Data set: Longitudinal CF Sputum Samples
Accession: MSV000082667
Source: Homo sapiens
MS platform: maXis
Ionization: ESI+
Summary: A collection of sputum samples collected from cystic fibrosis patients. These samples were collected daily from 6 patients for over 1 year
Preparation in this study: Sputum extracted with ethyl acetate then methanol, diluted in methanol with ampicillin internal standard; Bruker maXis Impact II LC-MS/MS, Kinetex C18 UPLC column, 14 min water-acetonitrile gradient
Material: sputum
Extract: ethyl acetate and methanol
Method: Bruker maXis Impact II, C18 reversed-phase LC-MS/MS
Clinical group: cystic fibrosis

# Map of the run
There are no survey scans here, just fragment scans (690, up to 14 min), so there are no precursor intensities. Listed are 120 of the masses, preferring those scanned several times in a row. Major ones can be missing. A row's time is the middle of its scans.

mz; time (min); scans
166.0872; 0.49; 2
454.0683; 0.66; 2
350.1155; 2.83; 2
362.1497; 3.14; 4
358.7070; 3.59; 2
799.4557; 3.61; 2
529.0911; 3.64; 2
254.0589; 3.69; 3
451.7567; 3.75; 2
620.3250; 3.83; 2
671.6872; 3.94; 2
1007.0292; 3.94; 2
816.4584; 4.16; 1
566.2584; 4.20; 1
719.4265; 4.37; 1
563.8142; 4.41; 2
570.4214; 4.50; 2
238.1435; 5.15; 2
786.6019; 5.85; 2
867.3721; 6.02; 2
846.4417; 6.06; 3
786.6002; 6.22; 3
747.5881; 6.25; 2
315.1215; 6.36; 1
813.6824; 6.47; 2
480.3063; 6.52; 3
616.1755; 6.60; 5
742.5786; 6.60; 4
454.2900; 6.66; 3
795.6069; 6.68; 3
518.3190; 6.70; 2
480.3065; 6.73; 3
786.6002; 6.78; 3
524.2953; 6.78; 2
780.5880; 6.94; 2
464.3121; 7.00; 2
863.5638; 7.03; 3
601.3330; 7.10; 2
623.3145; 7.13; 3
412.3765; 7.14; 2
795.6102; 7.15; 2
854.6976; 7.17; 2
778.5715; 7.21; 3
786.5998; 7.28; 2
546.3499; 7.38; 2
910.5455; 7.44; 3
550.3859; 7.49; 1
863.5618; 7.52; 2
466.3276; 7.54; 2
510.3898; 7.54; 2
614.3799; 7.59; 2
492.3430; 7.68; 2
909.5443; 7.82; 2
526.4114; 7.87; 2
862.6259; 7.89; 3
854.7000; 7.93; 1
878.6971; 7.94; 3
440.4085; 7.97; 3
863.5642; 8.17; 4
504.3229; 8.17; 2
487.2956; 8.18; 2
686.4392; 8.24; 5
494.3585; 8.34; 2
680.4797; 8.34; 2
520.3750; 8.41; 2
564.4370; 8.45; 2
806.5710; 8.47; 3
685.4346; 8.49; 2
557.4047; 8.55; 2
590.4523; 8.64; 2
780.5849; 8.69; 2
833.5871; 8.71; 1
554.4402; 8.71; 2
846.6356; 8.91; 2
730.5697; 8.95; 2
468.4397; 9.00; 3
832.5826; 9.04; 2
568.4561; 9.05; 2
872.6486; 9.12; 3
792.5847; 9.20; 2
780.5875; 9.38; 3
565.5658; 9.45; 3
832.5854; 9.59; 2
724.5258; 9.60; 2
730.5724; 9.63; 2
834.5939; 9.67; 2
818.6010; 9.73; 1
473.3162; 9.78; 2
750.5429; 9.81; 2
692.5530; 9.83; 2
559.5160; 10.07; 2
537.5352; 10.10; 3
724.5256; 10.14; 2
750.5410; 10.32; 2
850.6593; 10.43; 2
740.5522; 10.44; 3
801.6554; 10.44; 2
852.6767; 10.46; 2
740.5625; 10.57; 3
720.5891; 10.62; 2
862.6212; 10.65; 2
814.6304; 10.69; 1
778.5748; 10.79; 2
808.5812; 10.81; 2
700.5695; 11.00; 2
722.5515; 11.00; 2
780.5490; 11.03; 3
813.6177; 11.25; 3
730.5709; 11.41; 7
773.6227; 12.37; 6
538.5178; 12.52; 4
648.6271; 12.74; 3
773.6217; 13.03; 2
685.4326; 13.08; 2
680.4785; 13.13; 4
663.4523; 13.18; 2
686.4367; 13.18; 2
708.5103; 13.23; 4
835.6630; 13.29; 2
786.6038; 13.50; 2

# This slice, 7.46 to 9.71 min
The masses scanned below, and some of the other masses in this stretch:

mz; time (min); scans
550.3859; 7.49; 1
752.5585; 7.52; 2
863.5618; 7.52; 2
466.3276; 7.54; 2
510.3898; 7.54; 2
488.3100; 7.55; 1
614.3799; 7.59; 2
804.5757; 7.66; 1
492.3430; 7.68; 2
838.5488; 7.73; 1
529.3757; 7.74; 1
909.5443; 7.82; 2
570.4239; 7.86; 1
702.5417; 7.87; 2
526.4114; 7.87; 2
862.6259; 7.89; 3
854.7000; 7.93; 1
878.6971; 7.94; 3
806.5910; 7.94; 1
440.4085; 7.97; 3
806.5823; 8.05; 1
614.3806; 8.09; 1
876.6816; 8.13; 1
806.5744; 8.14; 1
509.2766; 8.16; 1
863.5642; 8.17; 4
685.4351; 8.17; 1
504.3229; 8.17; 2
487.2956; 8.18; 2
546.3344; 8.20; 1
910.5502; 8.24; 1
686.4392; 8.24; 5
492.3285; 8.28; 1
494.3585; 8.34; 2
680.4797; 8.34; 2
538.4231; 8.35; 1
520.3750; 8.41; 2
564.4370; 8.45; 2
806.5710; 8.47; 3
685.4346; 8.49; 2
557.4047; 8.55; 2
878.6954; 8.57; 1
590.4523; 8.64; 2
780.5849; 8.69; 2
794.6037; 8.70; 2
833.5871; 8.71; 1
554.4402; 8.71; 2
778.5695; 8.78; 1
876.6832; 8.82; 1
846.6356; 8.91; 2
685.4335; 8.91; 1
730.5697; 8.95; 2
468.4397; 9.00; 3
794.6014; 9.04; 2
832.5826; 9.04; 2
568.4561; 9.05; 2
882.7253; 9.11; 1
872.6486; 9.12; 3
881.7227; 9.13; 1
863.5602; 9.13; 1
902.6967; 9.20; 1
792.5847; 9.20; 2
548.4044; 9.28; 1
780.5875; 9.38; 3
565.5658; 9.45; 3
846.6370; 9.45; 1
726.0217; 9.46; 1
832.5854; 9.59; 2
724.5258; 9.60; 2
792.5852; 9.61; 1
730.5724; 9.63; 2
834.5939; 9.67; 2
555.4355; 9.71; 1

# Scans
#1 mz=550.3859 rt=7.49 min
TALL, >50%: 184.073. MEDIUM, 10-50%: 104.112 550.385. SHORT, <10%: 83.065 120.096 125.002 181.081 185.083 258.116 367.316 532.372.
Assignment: Tentatively the lipid LPC 20:1 (C28H56NO7P, [M+H]+). Estimated probability 0.65.
Peak assignments:
550.385: C28H57NO7P+ precursor
532.372: C28H55NO6P+ (loss of H2O)

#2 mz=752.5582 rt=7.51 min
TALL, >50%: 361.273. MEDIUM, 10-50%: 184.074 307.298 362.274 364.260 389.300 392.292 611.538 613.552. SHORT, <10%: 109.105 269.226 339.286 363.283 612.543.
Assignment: Composition C43H79NO7P+; not identified further. Estimated probability 0.99. Likely class: Glycerophospholipids.
Peak assignments:
613.552: C41H73O3+
612.543: C37H75NO3P+
611.538: C41H71O3+
361.273: C23H37O3+
339.286: C21H39O3+
307.298: C21H39O+
269.226: C20H29+

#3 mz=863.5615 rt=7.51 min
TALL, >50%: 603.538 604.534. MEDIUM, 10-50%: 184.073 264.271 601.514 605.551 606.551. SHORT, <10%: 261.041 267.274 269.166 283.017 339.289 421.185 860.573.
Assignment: Ion C45H84O13P+, likely [M+H]+ of C45H83O13P; structure open. Estimated probability 0.75. Likely class: Glycerophospholipids.
Peak assignments:
605.551: C39H73O4+
603.538: C39H71O4+
339.289: C21H39O3+
283.017: C15H8O4P+
261.041: C13H9O6+

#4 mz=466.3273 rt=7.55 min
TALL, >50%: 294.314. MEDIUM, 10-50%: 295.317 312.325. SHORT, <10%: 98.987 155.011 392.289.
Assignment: Ion C23H49NO6P+, likely [M+H]+ of C23H48NO6P; structure open. Estimated probability 0.98. Likely class: Glycerophospholipids.
Peak assignments:
392.289: C20H43NO4P+ (loss of C3H6O2)
312.325: C20H42NO+
294.314: C20H40N+
Possible structures for C23H48NO6P [M+H]+ (probability):
CCCCCCCCC=CCCCCCCCCNCCOP(=O)(O)OCC(O)CO (in silico) (0.09)
none of these (0.91)

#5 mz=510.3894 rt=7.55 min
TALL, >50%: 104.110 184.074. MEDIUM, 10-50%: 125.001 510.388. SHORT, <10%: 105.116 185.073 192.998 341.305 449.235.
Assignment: Ion C26H57NO6P+, likely [M+H]+ of C26H56NO6P; structure open. Estimated probability 0.92. Likely class: Glycerophospholipids. This scan alone may not settle the call.
Peak assignments:
510.388: C26H57NO6P+ precursor
341.305: C21H41O3+

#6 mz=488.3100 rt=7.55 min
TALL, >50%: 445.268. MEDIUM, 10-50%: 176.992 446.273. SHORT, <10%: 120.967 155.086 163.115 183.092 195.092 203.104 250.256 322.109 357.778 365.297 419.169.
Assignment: Appears at about the same time as scan 4, and the two masses fit one molecule, C23H48NO6P, as [M+H]+ there and [M+Na]+ here. Tentatively the lipid LPE O-18:1 (C23H48NO6P, [M+Na]+). Estimated probability 0.58.
Peak assignments:
445.268: C21H43NaO6P+ (loss of C2H5N)
176.992: C3H7NaO5P+
155.086: C12H11+
120.967: C2H2O4P+

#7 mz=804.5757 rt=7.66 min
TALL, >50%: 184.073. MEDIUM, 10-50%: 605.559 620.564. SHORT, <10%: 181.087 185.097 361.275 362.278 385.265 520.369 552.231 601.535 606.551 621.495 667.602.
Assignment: Tentatively the lipid PS 37:1 (C43H82NO10P, [M+H]+). This scan alone may not settle the call. Estimated probability 0.68.
Peak assignments:
605.559: C36H78O4P+
362.278: C19H41NO3P+
185.097: C13H13O+

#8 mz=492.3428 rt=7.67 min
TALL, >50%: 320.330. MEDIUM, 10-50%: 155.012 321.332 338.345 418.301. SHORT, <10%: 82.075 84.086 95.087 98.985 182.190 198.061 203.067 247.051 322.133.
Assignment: Tentatively the lipid LPE O-20:2 (C25H50NO6P, [M+H]+). This scan alone may not settle the call. Estimated probability 0.61.
Peak assignments:
320.330: C22H42N+
203.067: C5H16O6P+
182.190: C12H24N+
98.985: H4O4P+

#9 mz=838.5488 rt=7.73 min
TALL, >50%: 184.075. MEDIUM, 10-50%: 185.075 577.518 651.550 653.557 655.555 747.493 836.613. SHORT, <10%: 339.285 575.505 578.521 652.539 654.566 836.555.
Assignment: Ion formula probably C44H82NNaO10P+. Another ion of the same compound would help confirm this. Estimated probability 0.63.
Peak assignments:
339.285: C19H40NaO3+

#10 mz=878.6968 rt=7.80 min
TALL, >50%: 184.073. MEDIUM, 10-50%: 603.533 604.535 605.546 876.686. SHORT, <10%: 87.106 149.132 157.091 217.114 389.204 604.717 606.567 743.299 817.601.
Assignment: Likely the lipid PC O-44:5 (C52H96NO7P, [M+H]+). Estimated probability 0.75.
Peak assignments:
603.533: C39H71O4+
149.132: C11H17+

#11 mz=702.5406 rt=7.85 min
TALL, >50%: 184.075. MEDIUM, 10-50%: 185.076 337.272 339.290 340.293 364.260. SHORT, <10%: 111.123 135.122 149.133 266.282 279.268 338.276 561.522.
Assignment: Composition C39H77NO7P+; not identified further. Estimated probability 0.96. Likely class: Glycerophospholipids.
Peak assignments:
561.522: C37H69O3+
339.290: C21H39O3+
337.272: C21H37O3+
279.268: C19H35O+
266.282: C18H36N+
149.133: C11H17+

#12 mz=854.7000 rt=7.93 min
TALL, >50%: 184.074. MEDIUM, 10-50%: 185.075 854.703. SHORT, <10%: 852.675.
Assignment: ether phosphatidylcholine; PC O-42:3; C50H96NO7P; [M+H]+. Only the total of carbons and double bonds is known.

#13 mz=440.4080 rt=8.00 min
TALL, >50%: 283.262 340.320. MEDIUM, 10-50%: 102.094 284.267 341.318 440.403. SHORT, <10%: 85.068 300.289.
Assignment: Ion C27H54NO3+, likely [M+H]+ of C27H53NO3; structure open. Estimated probability 0.93.
Peak assignments:
341.318: C25H41+
340.320: C21H42NO2+
300.289: C18H38NO2+
283.262: C18H35O2+
Possible structures for C27H53NO3 [M+H]+ (probability):
CCCCCCCCCCCCCCCC(=O)OCCN1C(C)(C)CC(O)CC1(C)C (in silico) (0.20)
none of these (0.80)

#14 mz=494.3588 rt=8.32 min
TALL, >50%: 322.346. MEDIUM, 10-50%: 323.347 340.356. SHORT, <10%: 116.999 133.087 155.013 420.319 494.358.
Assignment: Level 3: C25H52NO6P | [M+H]+ | LPE O-20:1 or isomer. Belongs to ether lysophosphatidylethanolamine.
Peak assignments:
494.358: C25H53NO6P+ precursor
420.319: C22H47NO4P+ (loss of C3H6O2)
340.356: C22H46NO+
322.346: C22H44N+

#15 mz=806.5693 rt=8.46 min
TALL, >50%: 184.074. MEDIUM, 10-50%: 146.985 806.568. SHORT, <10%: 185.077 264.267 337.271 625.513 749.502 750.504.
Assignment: Ion C46H81NO8P+, likely [M+H]+ of C46H80NO8P; structure open. Estimated probability 0.91. Likely class: Glycerophospholipids.
Peak assignments:
806.568: C46H81NO8P+ precursor
750.504: C42H73NO8P+ (loss of C4H8)
337.271: C21H37O3+
264.267: C18H34N+
146.985: C4H4O4P+

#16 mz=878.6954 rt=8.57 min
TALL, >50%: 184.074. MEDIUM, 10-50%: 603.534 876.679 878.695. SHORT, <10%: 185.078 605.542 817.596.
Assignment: Level 3: PC O-44:5 | C52H96NO7P | [M+H]+.
Peak assignments:
878.695: C52H97NO7P+ precursor
603.534: C39H71O4+

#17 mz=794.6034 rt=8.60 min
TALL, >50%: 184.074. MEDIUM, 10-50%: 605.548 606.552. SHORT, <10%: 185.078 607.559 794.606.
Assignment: Level 3: PC O-38:5 | C46H84NO7P | [M+H]+. Sum composition; the individual chains are not resolved.
Peak assignments:
794.606: C46H85NO7P+ precursor
606.552: C35H77NO4P+
605.548: C39H73O4+

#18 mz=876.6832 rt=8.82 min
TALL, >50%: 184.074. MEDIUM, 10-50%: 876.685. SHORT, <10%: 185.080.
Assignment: Level 3: PC O-44:6 | C52H94NO7P | [M+H]+.

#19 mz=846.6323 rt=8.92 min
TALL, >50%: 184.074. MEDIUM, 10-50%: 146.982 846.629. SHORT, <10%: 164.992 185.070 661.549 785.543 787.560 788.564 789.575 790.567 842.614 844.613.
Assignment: Tentatively the lipid PC O-42:7 (C50H88NO7P, [M+H]+). This scan alone may not settle the call. Estimated probability 0.69.
Peak assignments:
846.629: C50H89NO7P+ precursor
790.567: C46H81NO7P+ (loss of C4H8)
789.575: C47H82O7P+ (loss of C3H7N)
788.564: C46H79NO7P+ (loss of C4H10)
787.560: C47H80O7P+ (loss of C3H9N)

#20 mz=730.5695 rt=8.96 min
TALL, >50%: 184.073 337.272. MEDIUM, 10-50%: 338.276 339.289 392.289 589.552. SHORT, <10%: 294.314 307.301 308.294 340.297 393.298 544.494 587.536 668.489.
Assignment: Composition C41H81NO7P+; not identified further. Estimated probability 1.00. Likely class: Glycerophospholipids.
Peak assignments:
589.552: C39H73O3+
587.536: C39H71O3+
393.298: C24H41O4+
392.289: C20H43NO4P+
340.297: C24H38N+
339.289: C21H39O3+
337.272: C21H37O3+
308.294: C20H38NO+
307.301: C21H39O+
294.314: C20H40N+

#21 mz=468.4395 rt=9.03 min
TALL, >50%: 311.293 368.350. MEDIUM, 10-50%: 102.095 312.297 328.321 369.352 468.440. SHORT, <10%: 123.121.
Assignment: Tentatively CCCCCCCCCCCCCCCCCC(=O)OCCN1C(C)(C)CC(O)CC1(C)C or a related isomer (C29H57NO3, [M+H]+). Estimated probability 0.62. Likely class: Fatty Acyls.
Peak assignments:
468.440: C29H58NO3+ precursor
368.350: C23H46NO2+
328.321: C20H42NO2+
311.293: C20H39O2+

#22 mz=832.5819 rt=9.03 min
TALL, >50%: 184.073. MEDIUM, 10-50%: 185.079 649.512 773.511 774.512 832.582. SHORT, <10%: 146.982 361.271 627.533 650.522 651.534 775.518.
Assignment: Ion formula probably C46H84NNaO8P+. Estimated probability 0.61. Likely class: Glycerophospholipids.
Peak assignments:
832.582: C46H84NNaO8P+ precursor
775.518: C43H77NaO8P+ (loss of C3H7N)
773.511: C43H75NaO8P+ (loss of C3H9N)
146.982: C2H5NaO4P+

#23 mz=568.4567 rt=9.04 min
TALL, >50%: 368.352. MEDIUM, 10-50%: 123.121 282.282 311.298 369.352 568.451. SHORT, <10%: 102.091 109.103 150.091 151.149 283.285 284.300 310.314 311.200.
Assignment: Ion formula probably C33H62NO6+. This scan alone may not settle the call. Estimated probability 0.79.
Peak assignments:
568.451: C33H62NO6+ precursor
368.352: C23H46NO2+
311.200: C21H27O2+
150.091: C9H12NO+
102.091: C5H12NO+

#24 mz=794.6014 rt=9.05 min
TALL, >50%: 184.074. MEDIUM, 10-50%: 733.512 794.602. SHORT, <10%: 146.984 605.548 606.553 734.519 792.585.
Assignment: Tentatively the lipid PC O-38:5 (C46H84NO7P, [M+H]+). This scan alone may not settle the call. Estimated probability 0.53.
Peak assignments:
794.602: C46H85NO7P+ precursor
606.553: C35H77NO4P+
605.548: C39H73O4+
146.984: C4H4O4P+

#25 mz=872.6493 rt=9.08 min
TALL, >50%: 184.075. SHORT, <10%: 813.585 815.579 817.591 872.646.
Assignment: Tentatively the lipid PC O-44:8 (C52H90NO7P, [M+H]+). This scan alone may not settle the call. Estimated probability 0.67.

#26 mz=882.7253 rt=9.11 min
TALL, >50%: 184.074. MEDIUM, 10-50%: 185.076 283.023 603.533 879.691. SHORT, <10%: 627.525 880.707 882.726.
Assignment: ether phosphatidylcholine; PC O-44:3; C52H100NO7P; [M+H]+.
Peak assignments:
882.726: C52H101NO7P+ precursor
603.533: C39H71O4+

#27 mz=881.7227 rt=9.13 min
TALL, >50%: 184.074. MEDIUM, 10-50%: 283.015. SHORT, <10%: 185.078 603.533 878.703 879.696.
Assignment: Tentatively the lipid PC O-44:4 (C52H98NO7P, [M+H]+). What was isolated is the M+1 isotope of that ion. Estimated probability 0.54.

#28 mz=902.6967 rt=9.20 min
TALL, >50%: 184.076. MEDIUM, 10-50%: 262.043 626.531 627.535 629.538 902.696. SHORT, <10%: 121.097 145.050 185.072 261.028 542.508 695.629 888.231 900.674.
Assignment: Ion C54H97NO7P+, likely [M+H]+ of C54H96NO7P; structure open. Estimated probability 0.75.
Peak assignments:
902.696: C54H97NO7P+ precursor
627.535: C41H71O4+
145.050: C6H9O4+

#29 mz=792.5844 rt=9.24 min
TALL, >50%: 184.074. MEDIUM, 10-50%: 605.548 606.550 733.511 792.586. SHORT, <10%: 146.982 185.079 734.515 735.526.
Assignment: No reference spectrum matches. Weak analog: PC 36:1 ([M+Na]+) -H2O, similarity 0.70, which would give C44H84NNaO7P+. No confident formula. Neutral losses: C3H9N to 733.511.

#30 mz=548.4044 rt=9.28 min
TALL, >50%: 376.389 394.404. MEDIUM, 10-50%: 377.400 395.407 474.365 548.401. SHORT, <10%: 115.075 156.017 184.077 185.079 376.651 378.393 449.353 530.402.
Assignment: Ion formula probably C29H59NO6P+. This scan alone may not settle the call.

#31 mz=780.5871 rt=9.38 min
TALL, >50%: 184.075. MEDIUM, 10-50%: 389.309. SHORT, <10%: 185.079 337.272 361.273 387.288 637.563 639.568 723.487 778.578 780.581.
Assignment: Ion formula probably C45H83NO7P+. Estimated probability 0.76. Likely class: Glycerophospholipids. This scan alone may not settle the call.
Peak assignments:
639.568: C43H75O3+
637.563: C40H78O3P+
387.288: C25H39O3+
361.273: C23H37O3+
337.272: C21H37O3+

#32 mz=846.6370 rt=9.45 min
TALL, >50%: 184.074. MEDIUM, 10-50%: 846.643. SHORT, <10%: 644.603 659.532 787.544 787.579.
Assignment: Tentatively the lipid PC O-42:7 (C50H88NO7P, [M+H]+). This scan alone may not settle the call. Estimated probability 0.69.
Peak assignments:
846.643: C50H89NO7P+ precursor
659.532: C38H76O6P+

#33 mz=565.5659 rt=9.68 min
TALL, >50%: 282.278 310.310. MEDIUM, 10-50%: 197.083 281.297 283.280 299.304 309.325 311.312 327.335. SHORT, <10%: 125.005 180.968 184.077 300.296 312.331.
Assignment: Tentatively N-[2-(hexadecanoylamino)ethyl]octadecanamide, CCCCCCCCCCCCCCCCCC(=O)NCCNC(=O)CCCCCCCCCCCCCCC or a related isomer (C36H72N2O2, [M+H]+). Estimated probability 0.57.
Peak assignments:
327.335: C20H43N2O+
310.310: C20H40NO+
309.325: C20H41N2+
299.304: C18H39N2O+
282.278: C18H36NO+

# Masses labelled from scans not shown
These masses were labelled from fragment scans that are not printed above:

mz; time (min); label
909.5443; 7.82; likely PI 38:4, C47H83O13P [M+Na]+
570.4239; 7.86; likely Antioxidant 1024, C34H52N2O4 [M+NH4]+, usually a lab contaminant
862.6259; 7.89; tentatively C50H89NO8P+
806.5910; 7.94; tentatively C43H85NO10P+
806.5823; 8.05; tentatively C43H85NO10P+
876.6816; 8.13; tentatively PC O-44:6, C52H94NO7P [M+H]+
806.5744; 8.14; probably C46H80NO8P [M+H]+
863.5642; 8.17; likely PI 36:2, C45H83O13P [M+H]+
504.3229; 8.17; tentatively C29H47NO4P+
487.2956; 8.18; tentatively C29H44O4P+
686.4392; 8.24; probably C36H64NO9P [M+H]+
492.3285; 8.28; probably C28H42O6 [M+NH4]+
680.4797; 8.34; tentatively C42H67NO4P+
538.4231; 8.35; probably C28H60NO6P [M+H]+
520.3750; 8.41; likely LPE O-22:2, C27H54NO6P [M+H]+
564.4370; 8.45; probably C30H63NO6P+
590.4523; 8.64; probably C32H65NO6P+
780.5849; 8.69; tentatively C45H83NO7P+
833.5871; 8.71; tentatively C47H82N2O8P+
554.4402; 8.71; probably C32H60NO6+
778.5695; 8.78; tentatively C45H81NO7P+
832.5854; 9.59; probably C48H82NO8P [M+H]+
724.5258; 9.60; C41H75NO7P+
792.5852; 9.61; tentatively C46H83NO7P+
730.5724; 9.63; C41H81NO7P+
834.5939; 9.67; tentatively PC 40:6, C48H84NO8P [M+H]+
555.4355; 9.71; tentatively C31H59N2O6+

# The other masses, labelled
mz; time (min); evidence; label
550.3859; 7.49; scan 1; tentatively LPC 20:1, C28H56NO7P [M+H]+
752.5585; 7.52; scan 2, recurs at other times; C43H79NO7P+ (perhaps background, or a peak's tail)
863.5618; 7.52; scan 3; probably C45H83O13P [M+H]+
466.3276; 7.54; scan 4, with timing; probably [M+H]+ of the molecule that gives 488.3100 (tentatively LPE O-18:1)
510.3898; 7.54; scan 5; probably C26H56NO6P [M+H]+
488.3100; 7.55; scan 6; tentatively LPE O-18:1, C23H48NO6P [M+Na]+
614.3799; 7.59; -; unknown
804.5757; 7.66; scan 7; tentatively PS 37:1, C43H82NO10P [M+H]+
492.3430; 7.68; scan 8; tentatively LPE O-20:2, C25H50NO6P [M+H]+
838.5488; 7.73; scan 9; tentatively C44H82NNaO10P+
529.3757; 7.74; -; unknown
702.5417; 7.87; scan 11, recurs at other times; C39H77NO7P+ (perhaps background, or a peak's tail)
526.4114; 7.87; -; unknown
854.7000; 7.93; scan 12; PC O-42:3, C50H96NO7P [M+H]+
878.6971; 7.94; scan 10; likely PC O-44:5, C52H96NO7P [M+H]+
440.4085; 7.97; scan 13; probably C27H53NO3 [M+H]+
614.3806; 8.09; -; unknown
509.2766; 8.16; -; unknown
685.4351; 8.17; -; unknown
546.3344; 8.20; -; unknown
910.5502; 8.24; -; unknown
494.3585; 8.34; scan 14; tentatively LPE O-20:1 or an isomer, C25H52NO6P [M+H]+
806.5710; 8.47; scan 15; probably C46H80NO8P [M+H]+
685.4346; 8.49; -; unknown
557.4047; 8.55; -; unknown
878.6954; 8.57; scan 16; PC O-44:5, C52H96NO7P [M+H]+
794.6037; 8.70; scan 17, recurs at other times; PC O-38:5, C46H84NO7P [M+H]+ (perhaps background, or a peak's tail)
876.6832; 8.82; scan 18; PC O-44:6, C52H94NO7P [M+H]+
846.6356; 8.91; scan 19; tentatively PC O-42:7, C50H88NO7P [M+H]+
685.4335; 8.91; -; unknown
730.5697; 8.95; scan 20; C41H81NO7P+
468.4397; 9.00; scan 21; tentatively CCCCCCCCCCCCCCCCCC(=O)OCCN1C(C)(C)CC(O)CC1(C)C or an isomer, C29H57NO3 [M+H]+, usually a lab contaminant
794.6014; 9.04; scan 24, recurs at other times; tentatively PC O-38:5, C46H84NO7P [M+H]+ (perhaps background, or a peak's tail)
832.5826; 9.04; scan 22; tentatively C46H84NNaO8P+
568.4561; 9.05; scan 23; tentatively C33H62NO6+
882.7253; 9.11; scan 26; PC O-44:3, C52H100NO7P [M+H]+
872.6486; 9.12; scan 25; tentatively PC O-44:8, C52H90NO7P [M+H]+
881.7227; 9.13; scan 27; perhaps an isotope peak of C52H99NO7P+
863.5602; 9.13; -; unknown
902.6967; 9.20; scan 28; probably C54H96NO7P [M+H]+
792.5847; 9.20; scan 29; unknown
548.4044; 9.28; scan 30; tentatively C29H59NO6P+
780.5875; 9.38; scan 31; tentatively C45H83NO7P+
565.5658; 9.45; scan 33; tentatively N-[2-(hexadecanoylamino)ethyl]octadecanamide or an isomer, C36H72N2O2 [M+H]+, usually a lab contaminant
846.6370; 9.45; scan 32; tentatively PC O-42:7, C50H88NO7P [M+H]+
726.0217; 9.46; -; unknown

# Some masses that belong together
- At 7.55 min, 2 masses probably come from one molecule, tentatively LPE O-18:1 (C23H48NO6P): 488.3100 [M+Na]+ and 466.3276 [M+H]+.